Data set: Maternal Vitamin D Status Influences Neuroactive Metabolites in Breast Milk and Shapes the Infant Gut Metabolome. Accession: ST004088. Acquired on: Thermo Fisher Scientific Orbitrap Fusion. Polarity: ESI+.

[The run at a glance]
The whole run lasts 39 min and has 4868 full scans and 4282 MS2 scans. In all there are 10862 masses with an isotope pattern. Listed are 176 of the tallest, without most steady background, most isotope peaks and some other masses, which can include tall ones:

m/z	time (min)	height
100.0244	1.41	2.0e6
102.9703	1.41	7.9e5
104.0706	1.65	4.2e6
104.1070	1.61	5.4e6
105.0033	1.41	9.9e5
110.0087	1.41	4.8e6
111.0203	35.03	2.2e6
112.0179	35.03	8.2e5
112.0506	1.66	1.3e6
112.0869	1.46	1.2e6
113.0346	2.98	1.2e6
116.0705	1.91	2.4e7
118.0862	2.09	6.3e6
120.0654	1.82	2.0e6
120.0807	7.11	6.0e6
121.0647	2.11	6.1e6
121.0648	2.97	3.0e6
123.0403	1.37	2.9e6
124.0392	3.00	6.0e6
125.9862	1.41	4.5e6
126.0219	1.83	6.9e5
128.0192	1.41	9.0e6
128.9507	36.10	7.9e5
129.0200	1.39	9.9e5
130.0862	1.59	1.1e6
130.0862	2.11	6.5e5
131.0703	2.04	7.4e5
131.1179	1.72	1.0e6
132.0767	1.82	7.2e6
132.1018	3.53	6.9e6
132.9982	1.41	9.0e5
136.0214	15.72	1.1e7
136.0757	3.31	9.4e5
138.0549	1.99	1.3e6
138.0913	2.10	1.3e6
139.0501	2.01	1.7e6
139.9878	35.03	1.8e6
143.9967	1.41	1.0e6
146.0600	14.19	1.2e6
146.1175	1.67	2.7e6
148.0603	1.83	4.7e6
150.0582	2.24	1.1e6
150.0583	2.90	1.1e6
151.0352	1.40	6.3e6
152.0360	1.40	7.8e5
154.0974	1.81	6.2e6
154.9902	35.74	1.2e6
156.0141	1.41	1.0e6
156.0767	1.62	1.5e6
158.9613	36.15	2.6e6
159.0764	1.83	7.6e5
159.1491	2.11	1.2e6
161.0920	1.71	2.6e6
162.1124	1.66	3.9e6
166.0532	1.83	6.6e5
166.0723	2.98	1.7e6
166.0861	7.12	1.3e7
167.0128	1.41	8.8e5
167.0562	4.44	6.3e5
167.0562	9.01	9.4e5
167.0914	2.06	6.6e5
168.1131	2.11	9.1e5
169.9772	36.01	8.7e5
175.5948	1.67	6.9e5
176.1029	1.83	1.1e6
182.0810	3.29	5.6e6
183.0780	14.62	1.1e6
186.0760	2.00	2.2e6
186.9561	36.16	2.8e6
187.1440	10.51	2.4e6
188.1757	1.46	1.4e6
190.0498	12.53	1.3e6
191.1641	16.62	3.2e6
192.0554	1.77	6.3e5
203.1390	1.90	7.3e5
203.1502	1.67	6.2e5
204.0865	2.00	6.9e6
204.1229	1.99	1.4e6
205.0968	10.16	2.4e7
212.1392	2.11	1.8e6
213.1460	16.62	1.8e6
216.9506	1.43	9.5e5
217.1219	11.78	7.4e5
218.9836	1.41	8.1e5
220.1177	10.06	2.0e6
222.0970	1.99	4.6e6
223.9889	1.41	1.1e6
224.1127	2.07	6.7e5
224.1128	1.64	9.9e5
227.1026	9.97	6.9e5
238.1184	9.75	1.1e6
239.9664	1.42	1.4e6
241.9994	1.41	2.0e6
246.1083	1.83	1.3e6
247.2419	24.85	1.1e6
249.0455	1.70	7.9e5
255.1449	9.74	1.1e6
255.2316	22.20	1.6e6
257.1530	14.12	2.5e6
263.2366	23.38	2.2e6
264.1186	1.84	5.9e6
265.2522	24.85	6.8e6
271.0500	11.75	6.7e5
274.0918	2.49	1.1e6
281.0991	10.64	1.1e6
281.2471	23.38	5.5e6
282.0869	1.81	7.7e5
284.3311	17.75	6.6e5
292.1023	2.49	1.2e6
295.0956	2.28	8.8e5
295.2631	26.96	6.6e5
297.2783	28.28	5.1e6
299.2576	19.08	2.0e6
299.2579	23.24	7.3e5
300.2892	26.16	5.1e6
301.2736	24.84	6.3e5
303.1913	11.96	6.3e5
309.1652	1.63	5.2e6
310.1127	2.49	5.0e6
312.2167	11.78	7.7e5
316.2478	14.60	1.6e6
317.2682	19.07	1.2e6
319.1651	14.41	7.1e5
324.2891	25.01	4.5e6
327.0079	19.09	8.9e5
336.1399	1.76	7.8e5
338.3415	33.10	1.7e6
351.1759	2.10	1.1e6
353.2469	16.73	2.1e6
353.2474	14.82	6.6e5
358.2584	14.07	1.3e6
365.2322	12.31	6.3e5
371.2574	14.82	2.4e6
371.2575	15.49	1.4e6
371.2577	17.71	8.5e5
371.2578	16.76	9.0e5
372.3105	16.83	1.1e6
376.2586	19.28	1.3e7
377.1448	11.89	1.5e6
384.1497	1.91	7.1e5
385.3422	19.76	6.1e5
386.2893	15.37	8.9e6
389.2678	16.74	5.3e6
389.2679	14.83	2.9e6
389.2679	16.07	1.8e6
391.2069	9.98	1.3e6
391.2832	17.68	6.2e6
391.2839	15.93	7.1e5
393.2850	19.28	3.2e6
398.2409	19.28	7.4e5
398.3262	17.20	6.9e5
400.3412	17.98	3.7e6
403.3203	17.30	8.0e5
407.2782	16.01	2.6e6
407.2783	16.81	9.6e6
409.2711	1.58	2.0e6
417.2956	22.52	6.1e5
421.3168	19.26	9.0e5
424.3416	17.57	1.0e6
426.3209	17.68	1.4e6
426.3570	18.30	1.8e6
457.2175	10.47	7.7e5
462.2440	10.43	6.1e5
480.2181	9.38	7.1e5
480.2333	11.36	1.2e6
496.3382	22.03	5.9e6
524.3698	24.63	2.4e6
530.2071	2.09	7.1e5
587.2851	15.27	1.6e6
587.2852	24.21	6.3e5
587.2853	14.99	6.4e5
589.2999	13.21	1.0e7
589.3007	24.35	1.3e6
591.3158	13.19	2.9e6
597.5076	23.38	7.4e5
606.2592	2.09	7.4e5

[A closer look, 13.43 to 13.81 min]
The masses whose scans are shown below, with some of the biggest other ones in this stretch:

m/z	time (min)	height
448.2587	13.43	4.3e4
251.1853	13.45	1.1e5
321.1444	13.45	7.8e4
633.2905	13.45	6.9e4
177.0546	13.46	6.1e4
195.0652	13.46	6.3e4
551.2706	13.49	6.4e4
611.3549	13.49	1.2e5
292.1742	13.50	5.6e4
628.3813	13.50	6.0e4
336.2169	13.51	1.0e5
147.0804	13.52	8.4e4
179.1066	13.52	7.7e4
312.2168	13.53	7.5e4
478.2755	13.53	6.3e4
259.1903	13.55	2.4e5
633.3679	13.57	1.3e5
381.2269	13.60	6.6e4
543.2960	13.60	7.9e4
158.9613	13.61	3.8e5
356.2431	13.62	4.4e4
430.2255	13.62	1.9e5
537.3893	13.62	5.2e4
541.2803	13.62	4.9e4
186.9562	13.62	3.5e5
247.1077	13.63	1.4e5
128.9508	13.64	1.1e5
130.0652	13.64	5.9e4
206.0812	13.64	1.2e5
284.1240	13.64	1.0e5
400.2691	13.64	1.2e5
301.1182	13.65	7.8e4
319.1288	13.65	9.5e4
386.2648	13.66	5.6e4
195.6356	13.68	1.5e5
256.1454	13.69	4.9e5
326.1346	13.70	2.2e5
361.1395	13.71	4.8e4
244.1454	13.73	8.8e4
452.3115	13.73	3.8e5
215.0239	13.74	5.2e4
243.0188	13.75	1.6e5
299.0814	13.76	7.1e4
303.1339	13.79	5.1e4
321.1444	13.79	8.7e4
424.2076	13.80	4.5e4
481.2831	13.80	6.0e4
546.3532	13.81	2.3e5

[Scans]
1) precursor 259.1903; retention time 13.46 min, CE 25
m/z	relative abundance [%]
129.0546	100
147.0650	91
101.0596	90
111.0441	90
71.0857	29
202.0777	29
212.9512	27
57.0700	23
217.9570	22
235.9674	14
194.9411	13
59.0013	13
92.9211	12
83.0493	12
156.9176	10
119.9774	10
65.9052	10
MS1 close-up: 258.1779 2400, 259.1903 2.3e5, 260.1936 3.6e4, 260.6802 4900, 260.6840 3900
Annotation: Likely formula C14H26O4 ([M+H]+, ion C14H27O4+).
Candidates for C14H26O4 [M+H]+, with the chance of each: Mono(2-ethylhexyl) adipate, CCCCC(CC)COC(=O)CCCCC(=O)O: 12%; Diisobutyl adipate, CC(C)COC(=O)CCCCC(=O)OCC(C)C: 6%; dibutyladipate, CCCCOC(=O)CCCCC(=O)OCCCC: 4%; none of these: 78%
Assigned peaks: 147.0650 C6H11O4+; 129.0546 C6H9O3+; 111.0441 C6H7O2+; 101.0596 C5H9O2+; 83.0493 C5H7O+; 71.0857 C5H11+; 57.0700 C4H9+

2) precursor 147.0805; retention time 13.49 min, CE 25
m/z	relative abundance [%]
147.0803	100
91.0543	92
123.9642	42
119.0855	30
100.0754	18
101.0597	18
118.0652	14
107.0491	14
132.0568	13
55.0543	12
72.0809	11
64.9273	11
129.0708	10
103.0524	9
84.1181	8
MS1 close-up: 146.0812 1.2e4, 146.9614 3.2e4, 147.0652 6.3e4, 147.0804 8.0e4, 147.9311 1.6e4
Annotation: Ion formula C10H11O+; adduct and structure open.
Assigned peaks: 147.0803 C10H11O+ precursor; 132.0568 C9H8O+•; 119.0855 C9H11+; 107.0491 C7H7O+; 91.0543 C7H7+; 55.0543 C4H7+

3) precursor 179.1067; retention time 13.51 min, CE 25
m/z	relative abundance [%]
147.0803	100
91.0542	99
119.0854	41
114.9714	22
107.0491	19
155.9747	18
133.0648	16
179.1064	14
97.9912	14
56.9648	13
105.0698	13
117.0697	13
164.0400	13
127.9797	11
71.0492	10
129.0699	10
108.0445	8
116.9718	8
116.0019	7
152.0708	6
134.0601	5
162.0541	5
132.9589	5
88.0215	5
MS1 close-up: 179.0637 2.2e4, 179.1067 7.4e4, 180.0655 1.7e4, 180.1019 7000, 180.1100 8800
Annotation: Ion formula C11H15O2+; adduct and structure open.
Assigned peaks: 179.1064 C11H15O2+ precursor; 147.0803 C10H11O+; 133.0648 C9H9O+; 129.0699 C10H9+; 119.0854 C9H11+; 117.0697 C9H9+; 107.0491 C7H7O+; 105.0698 C8H9+; 91.0542 C7H7+; 71.0492 C4H7O+

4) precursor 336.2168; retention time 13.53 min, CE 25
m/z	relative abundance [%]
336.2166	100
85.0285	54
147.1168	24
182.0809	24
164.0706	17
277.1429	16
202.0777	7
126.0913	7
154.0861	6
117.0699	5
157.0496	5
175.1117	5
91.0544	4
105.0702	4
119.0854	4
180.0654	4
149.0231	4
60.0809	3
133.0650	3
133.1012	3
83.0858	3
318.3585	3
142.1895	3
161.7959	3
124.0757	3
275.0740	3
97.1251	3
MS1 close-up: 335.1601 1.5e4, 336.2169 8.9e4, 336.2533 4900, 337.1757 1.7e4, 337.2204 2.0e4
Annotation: Ion formula C19H30NO4+; adduct and structure open.
Assigned peaks: 336.2166 C19H30NO4+ precursor; 277.1429 C16H21O4+; 182.0809 C9H12NO3+; 180.0654 C9H10NO3+; 175.1117 C12H15O+; 164.0706 C9H10NO2+; 157.0496 C7H9O4+; 154.0861 C8H12NO2+; 149.0231 C8H5O3+; 147.1168 C11H15+; 133.1012 C10H13+; 133.0650 C9H9O+; 126.0913 C7H12NO+; 124.0757 C7H10NO+; 119.0854 C9H11+; 117.0699 C9H9+; 105.0702 C8H9+; 91.0544 C7H7+; 85.0285 C4H5O2+; 83.0858 C6H11+; 60.0809 C3H10N+

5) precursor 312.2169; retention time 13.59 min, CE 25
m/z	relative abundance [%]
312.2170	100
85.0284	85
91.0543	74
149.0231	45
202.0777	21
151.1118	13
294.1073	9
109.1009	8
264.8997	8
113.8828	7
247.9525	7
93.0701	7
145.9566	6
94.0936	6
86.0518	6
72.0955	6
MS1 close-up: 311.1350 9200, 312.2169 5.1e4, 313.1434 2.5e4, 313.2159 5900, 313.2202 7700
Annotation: Ion formula C17H30NO4+; adduct and structure open. Class: Fatty Acyls.
Assigned peaks: 312.2170 C17H30NO4+ precursor; 151.1118 C10H15O+; 149.0231 C8H5O3+; 109.1009 C8H13+; 93.0701 C7H9+; 91.0543 C7H7+; 85.0284 C4H5O2+

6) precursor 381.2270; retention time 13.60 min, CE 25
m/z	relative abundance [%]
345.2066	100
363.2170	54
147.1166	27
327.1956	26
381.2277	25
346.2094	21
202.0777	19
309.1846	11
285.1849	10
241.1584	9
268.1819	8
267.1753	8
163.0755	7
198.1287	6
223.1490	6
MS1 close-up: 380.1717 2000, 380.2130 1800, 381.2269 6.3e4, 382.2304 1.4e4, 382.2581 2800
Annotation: Tentative composition C21H33O6+.
Assigned peaks: 381.2277 C21H33O6+ precursor; 363.2170 C21H31O5+; 345.2066 C21H29O4+; 327.1956 C21H27O3+; 309.1846 C21H25O2+; 285.1849 C19H25O2+; 163.0755 C10H11O2+; 147.1166 C11H15+

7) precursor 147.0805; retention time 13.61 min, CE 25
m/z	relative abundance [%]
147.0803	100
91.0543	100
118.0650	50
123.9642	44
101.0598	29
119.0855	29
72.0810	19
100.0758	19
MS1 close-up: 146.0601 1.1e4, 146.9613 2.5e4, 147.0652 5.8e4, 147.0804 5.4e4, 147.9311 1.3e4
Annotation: Ion formula C10H11O+; adduct and structure open. The spectrum may be mixed.

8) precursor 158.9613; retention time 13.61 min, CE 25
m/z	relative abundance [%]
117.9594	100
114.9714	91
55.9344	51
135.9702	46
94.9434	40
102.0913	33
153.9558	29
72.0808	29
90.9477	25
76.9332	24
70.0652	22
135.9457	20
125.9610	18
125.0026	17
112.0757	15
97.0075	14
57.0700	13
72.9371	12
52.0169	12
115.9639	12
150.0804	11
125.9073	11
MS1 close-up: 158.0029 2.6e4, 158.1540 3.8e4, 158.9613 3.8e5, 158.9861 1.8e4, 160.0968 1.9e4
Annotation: Likely salt cluster ion.

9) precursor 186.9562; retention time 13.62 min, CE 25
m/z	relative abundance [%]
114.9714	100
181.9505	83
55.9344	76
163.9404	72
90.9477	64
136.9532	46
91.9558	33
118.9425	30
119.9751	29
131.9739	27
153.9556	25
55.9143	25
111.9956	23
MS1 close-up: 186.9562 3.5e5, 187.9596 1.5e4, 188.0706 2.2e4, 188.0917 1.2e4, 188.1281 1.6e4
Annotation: Likely inorganic or metal-containing ion.

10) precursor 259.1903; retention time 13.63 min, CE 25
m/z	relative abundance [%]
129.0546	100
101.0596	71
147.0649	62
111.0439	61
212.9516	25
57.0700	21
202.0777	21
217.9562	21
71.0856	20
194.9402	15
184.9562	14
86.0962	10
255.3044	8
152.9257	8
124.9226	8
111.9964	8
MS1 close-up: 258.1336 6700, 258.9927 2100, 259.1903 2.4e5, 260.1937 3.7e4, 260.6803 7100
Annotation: Fragments with one fitting formula: 129.0546 C6H9O3+, 101.0596 C5H9O2+, 86.0962 C5H12N+, 71.0856 C5H11+, 57.0700 C4H9+.

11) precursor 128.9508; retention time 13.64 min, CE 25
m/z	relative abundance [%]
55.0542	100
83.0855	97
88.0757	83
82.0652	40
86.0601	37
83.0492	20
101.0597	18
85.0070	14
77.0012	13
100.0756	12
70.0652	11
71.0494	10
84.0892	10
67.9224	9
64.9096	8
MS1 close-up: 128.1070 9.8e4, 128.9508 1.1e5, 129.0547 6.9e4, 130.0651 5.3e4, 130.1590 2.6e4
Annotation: Not annotated.

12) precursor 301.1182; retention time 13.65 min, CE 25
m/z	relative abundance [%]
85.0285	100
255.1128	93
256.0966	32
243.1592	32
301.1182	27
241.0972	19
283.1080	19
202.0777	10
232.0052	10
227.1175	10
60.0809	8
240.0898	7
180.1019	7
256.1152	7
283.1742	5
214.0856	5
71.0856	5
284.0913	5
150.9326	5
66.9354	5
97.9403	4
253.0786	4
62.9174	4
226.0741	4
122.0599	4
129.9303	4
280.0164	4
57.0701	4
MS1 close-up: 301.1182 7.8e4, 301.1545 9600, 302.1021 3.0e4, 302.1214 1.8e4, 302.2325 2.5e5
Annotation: Ion formula C16H17N2O4+; adduct and structure open. This scan alone may not settle the call.
Assigned peaks: 301.1182 C16H17N2O4+ precursor; 284.0913 C16H14NO4+; 283.1080 C16H15N2O3+; 256.0966 C15H14NO3+; 255.1128 C15H15N2O2+; 241.0972 C14H13N2O2+; 227.1175 C14H15N2O+; 214.0856 C13H12NO2+; 180.1019 C10H14NO2+; 85.0285 C4H5O2+; 71.0856 C5H11+; 60.0809 C3H10N+

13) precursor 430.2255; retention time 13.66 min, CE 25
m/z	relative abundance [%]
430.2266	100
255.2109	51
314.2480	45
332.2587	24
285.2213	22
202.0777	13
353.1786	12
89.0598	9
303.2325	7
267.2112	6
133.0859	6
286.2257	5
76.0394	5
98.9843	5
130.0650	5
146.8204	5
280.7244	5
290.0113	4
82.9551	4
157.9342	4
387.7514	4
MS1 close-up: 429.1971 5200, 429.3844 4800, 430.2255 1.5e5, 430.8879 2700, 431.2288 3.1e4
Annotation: Fragments with one fitting formula: 133.0859 C6H13O3+, 130.0650 C9H8N+, 89.0598 C4H9O2+, 76.0394 C2H6NO2+. Often a marker: 89.0598 (polyethylene glycol unit); isomers are possible.

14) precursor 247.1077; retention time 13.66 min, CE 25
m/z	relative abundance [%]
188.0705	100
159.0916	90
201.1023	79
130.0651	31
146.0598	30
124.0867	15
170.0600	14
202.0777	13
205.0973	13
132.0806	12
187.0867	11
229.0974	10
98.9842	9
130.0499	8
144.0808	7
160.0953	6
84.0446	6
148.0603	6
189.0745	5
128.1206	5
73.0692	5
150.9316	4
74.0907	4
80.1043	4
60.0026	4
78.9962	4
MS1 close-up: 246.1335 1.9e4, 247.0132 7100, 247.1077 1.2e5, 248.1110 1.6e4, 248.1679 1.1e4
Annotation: Level 2: N-Acetyltryptophan | C13H14N2O3 | [M+H]+ | CC(O)=NC(Cc1c[nH]c2ccccc12)C(=O)O. Compound class: Carboxylic acids and derivatives.
Assigned peaks: 229.0974 C13H13N2O2+; 205.0973 C11H13N2O2+; 201.1023 C12H13N2O+; 188.0705 C11H10NO2+ (piece *C(Cc1c[nH]c2ccccc12)C(=O)O); 187.0867 C11H11N2O+; 170.0600 C11H8NO+; 159.0916 C10H11N2+ tryptophan immonium; 146.0598 C9H8NO+; 144.0808 C10H10N+; 132.0806 C9H10N+ (piece *Cc1c[nH]c2ccccc12); 130.0651 C9H8N+ indolylmethyl (quinolinium)

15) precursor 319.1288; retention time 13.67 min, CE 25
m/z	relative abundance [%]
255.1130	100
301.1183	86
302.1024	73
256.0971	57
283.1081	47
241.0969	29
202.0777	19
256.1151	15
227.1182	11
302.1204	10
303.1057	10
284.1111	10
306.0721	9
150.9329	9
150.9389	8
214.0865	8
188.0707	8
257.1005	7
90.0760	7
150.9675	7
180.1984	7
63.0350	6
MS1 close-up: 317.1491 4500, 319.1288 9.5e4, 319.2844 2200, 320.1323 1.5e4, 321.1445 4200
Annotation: Likely formula C16H18N2O5 ([M+H]+, ion C16H19N2O5+).
Candidates for C16H18N2O5 [M+H]+, with the chance of each: C=CC1=C(C)C(=O)NC1=CC1(O)NC(=O)C(CCC(=O)O)=C1C: 16%; C=CC1=C(C)C(=O)NC1(O)C=C1NC(=O)C(CCC(=O)O)=C1C: 15%; C=CC1=C(C)C(O)(C=C2NC(=O)C(CCC(=O)O)=C2C)NC1=O: 12%; C=CC1=C(C)C(=CC2(O)NC(=O)C(CCC(=O)O)=C2C)NC1=O: 12%; none of these: 45%
Assigned peaks: 302.1024 C16H16NO5+; 301.1183 C16H17N2O4+; 283.1081 C16H15N2O3+; 256.0971 C15H14NO3+; 255.1130 C15H15N2O2+; 241.0969 C14H13N2O2+; 227.1182 C14H15N2O+; 214.0865 C13H12NO2+; 188.0707 C11H10NO2+

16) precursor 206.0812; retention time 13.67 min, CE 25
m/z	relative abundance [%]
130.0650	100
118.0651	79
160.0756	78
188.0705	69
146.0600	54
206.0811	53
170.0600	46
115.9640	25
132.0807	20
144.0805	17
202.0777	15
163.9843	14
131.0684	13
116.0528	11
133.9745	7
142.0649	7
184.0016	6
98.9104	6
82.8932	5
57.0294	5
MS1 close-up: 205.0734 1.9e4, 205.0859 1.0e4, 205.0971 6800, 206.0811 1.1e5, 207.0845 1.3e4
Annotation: [M+H]+ of Indolelactic acid (C11H11NO3); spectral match. O=C(O)C(O)Cc1c[nH]c2ccccc12. Compound class: Organoheterocyclic compounds > Indoles and derivatives.
Assigned peaks: 206.0811 C11H12NO3+ precursor; 188.0705 C11H10NO2+; 170.0600 C11H8NO+; 160.0756 C10H10NO+; 146.0600 C9H8NO+; 144.0805 C10H10N+; 142.0649 C10H8N+; 132.0807 C9H10N+ (piece *Cc1c[nH]c2ccccc12); 130.0650 C9H8N+ indolylmethyl (quinolinium); 118.0651 C8H8N+ (piece *c1c[nH]c2ccccc12)

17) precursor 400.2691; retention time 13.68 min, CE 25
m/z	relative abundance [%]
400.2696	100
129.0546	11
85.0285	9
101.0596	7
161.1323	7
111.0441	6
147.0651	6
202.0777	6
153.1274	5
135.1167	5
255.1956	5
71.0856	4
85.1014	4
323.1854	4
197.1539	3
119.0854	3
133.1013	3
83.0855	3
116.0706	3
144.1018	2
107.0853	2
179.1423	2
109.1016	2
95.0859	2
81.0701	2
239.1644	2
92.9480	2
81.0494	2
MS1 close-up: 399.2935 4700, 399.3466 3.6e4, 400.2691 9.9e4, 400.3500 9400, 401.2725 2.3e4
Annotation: Fragments are those of a acylcarnitine. Mass fits CAR 14:2;O2, C21H37NO6, as [M+H]+. Only the carbons, unsaturation and extra oxygens of the chain are known.
Assigned peaks: 400.2696 C21H38NO6+ precursor; 323.1854 C18H27O5+; 255.1956 C15H27O3+; 239.1644 C14H23O3+; 197.1539 C12H21O2+; 179.1423 C12H19O+; 161.1323 C12H17+; 153.1274 C10H17O+; 147.0651 C6H11O4+; 144.1018 C7H14NO2+; 135.1167 C10H15+; 133.1013 C10H13+; 129.0546 C6H9O3+; 119.0854 C9H11+; 116.0706 C5H10NO2+; 111.0441 C6H7O2+; 109.1016 C8H13+; 107.0853 C8H11+; 101.0596 C5H9O2+; 95.0859 C7H11+; 85.1014 C6H13+; 85.0285 C4H5O2+; 83.0855 C6H11+; 81.0701 C6H9+; 71.0856 C5H11+

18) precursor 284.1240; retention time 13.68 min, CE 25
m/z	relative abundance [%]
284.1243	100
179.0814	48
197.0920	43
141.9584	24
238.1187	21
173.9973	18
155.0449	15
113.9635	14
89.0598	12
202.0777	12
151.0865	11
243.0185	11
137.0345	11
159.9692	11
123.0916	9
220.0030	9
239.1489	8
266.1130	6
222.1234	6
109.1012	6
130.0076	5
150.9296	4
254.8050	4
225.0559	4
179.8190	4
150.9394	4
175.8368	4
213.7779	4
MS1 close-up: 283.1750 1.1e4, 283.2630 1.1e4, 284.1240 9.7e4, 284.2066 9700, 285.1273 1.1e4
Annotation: Tentative composition C12H18N3O5+.
Assigned peaks: 284.1243 C12H18N3O5+ precursor; 266.1130 C12H16N3O4+; 238.1187 C11H16N3O3+; 222.1234 C11H16N3O2+; 197.0920 C9H13N2O3+; 179.0814 C9H11N2O2+; 155.0449 C6H7N2O3+; 151.0865 C8H11N2O+; 137.0345 C6H5N2O2+; 123.0916 C7H11N2+; 109.1012 C8H13+; 89.0598 C4H9O2+

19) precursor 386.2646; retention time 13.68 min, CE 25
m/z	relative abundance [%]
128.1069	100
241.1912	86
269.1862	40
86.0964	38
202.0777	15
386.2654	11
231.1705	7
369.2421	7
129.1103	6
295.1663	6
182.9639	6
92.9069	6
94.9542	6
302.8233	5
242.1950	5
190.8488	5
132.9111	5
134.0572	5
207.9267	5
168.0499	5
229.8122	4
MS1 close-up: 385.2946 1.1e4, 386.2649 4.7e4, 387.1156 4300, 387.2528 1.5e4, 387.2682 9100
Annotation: Likely formula C19H35N3O5 ([M+H]+, ion C19H36N3O5+).
Assigned peaks: 386.2654 C19H36N3O5+ precursor; 269.1862 C14H25N2O3+; 241.1912 C13H25N2O2+; 231.1705 C11H23N2O3+; 128.1069 C7H14NO+; 86.0964 C5H12N+

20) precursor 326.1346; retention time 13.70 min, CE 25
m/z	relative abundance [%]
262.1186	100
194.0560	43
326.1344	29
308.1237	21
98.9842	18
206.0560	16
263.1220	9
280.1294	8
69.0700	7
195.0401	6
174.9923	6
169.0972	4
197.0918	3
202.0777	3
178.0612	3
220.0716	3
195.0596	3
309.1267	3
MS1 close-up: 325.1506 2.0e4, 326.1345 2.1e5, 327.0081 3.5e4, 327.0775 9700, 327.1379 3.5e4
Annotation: Likely formula C14H19N3O6 ([M+H]+, ion C14H20N3O6+). Class: Carboxylic acids and derivatives.
Assigned peaks: 326.1344 C14H20N3O6+ precursor; 308.1237 C14H18N3O5+; 280.1294 C13H18N3O4+; 262.1186 C13H16N3O3+; 206.0560 C9H8N3O3+; 195.0401 C8H7N2O4+; 194.0560 C8H8N3O3+; 69.0700 C5H9+

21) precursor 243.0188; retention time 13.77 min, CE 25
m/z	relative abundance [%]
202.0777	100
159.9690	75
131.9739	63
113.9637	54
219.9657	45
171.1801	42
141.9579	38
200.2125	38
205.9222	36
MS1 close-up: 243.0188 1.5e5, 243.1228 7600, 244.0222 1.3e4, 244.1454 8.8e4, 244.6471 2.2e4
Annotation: Likely inorganic or metal-containing ion.

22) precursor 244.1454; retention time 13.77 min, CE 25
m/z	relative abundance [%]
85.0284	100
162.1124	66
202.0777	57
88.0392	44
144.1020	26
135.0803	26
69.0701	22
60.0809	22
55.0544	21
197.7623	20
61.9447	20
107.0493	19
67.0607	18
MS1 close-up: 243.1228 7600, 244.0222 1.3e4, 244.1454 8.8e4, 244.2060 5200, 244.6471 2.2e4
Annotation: Fragments with one fitting formula: 135.0803 C9H11O+, 107.0493 C7H7O+, 69.0701 C5H9+, 60.0809 C3H10N+, 55.0544 C4H7+.

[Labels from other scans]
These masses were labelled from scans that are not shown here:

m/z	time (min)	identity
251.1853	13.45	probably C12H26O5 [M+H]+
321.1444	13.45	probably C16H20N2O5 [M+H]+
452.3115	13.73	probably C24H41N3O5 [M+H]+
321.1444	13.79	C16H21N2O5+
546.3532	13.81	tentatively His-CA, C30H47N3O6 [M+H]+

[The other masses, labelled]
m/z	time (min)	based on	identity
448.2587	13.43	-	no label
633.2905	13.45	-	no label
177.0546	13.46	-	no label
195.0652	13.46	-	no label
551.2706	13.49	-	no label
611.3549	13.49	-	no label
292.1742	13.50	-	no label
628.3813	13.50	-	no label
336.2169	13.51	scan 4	C19H30NO4+
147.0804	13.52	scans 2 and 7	C10H11O+
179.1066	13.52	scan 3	C11H15O2+
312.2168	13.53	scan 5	C17H30NO4+
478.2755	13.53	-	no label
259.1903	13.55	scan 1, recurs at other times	probably C14H26O4 [M+H]+ (perhaps background, or a peak's tail)
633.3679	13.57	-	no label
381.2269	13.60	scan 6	tentatively C21H33O6+
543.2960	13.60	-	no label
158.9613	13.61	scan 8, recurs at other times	probably a salt cluster ion (perhaps background, or a peak's tail)
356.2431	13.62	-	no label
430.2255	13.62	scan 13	no label
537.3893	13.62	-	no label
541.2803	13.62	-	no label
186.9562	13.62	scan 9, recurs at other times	probably an inorganic or metal-containing ion (perhaps background, or a peak's tail)
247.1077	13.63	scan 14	putatively N-Acetyltryptophan, C13H14N2O3 [M+H]+
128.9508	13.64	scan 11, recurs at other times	no label (perhaps background, or a peak's tail)
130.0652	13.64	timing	probably an in-source fragment of the molecule that gives 247.1077 (putatively N-Acetyltryptophan)
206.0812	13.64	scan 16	putatively Indolelactic acid, C11H11NO3 [M+H]+
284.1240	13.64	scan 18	tentatively C12H18N3O5+
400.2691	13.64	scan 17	CAR 14:2;O2, C21H37NO6 [M+H]+
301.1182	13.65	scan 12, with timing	probably [M+H-H2O]+ of the molecule that gives 319.1288 (C16H18N2O5)
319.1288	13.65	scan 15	probably C16H18N2O5 [M+H]+
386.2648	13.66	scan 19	probably C19H35N3O5 [M+H]+
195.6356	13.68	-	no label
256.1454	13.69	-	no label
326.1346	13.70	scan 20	probably C14H19N3O6 [M+H]+
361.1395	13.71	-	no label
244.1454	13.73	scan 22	no label
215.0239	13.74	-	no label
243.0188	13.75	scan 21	probably an inorganic or metal-containing ion
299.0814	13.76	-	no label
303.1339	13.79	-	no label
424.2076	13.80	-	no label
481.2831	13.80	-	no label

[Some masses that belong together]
- At 13.63 min, 2 masses probably come from one molecule, putatively N-Acetyltryptophan (C13H14N2O3): 247.1077 [M+H]+ and 130.0652 fragment.
- At 13.65 min, 2 masses probably come from one molecule, C16H18N2O5: 319.1288 [M+H]+ and 301.1182 [M+H-H2O]+.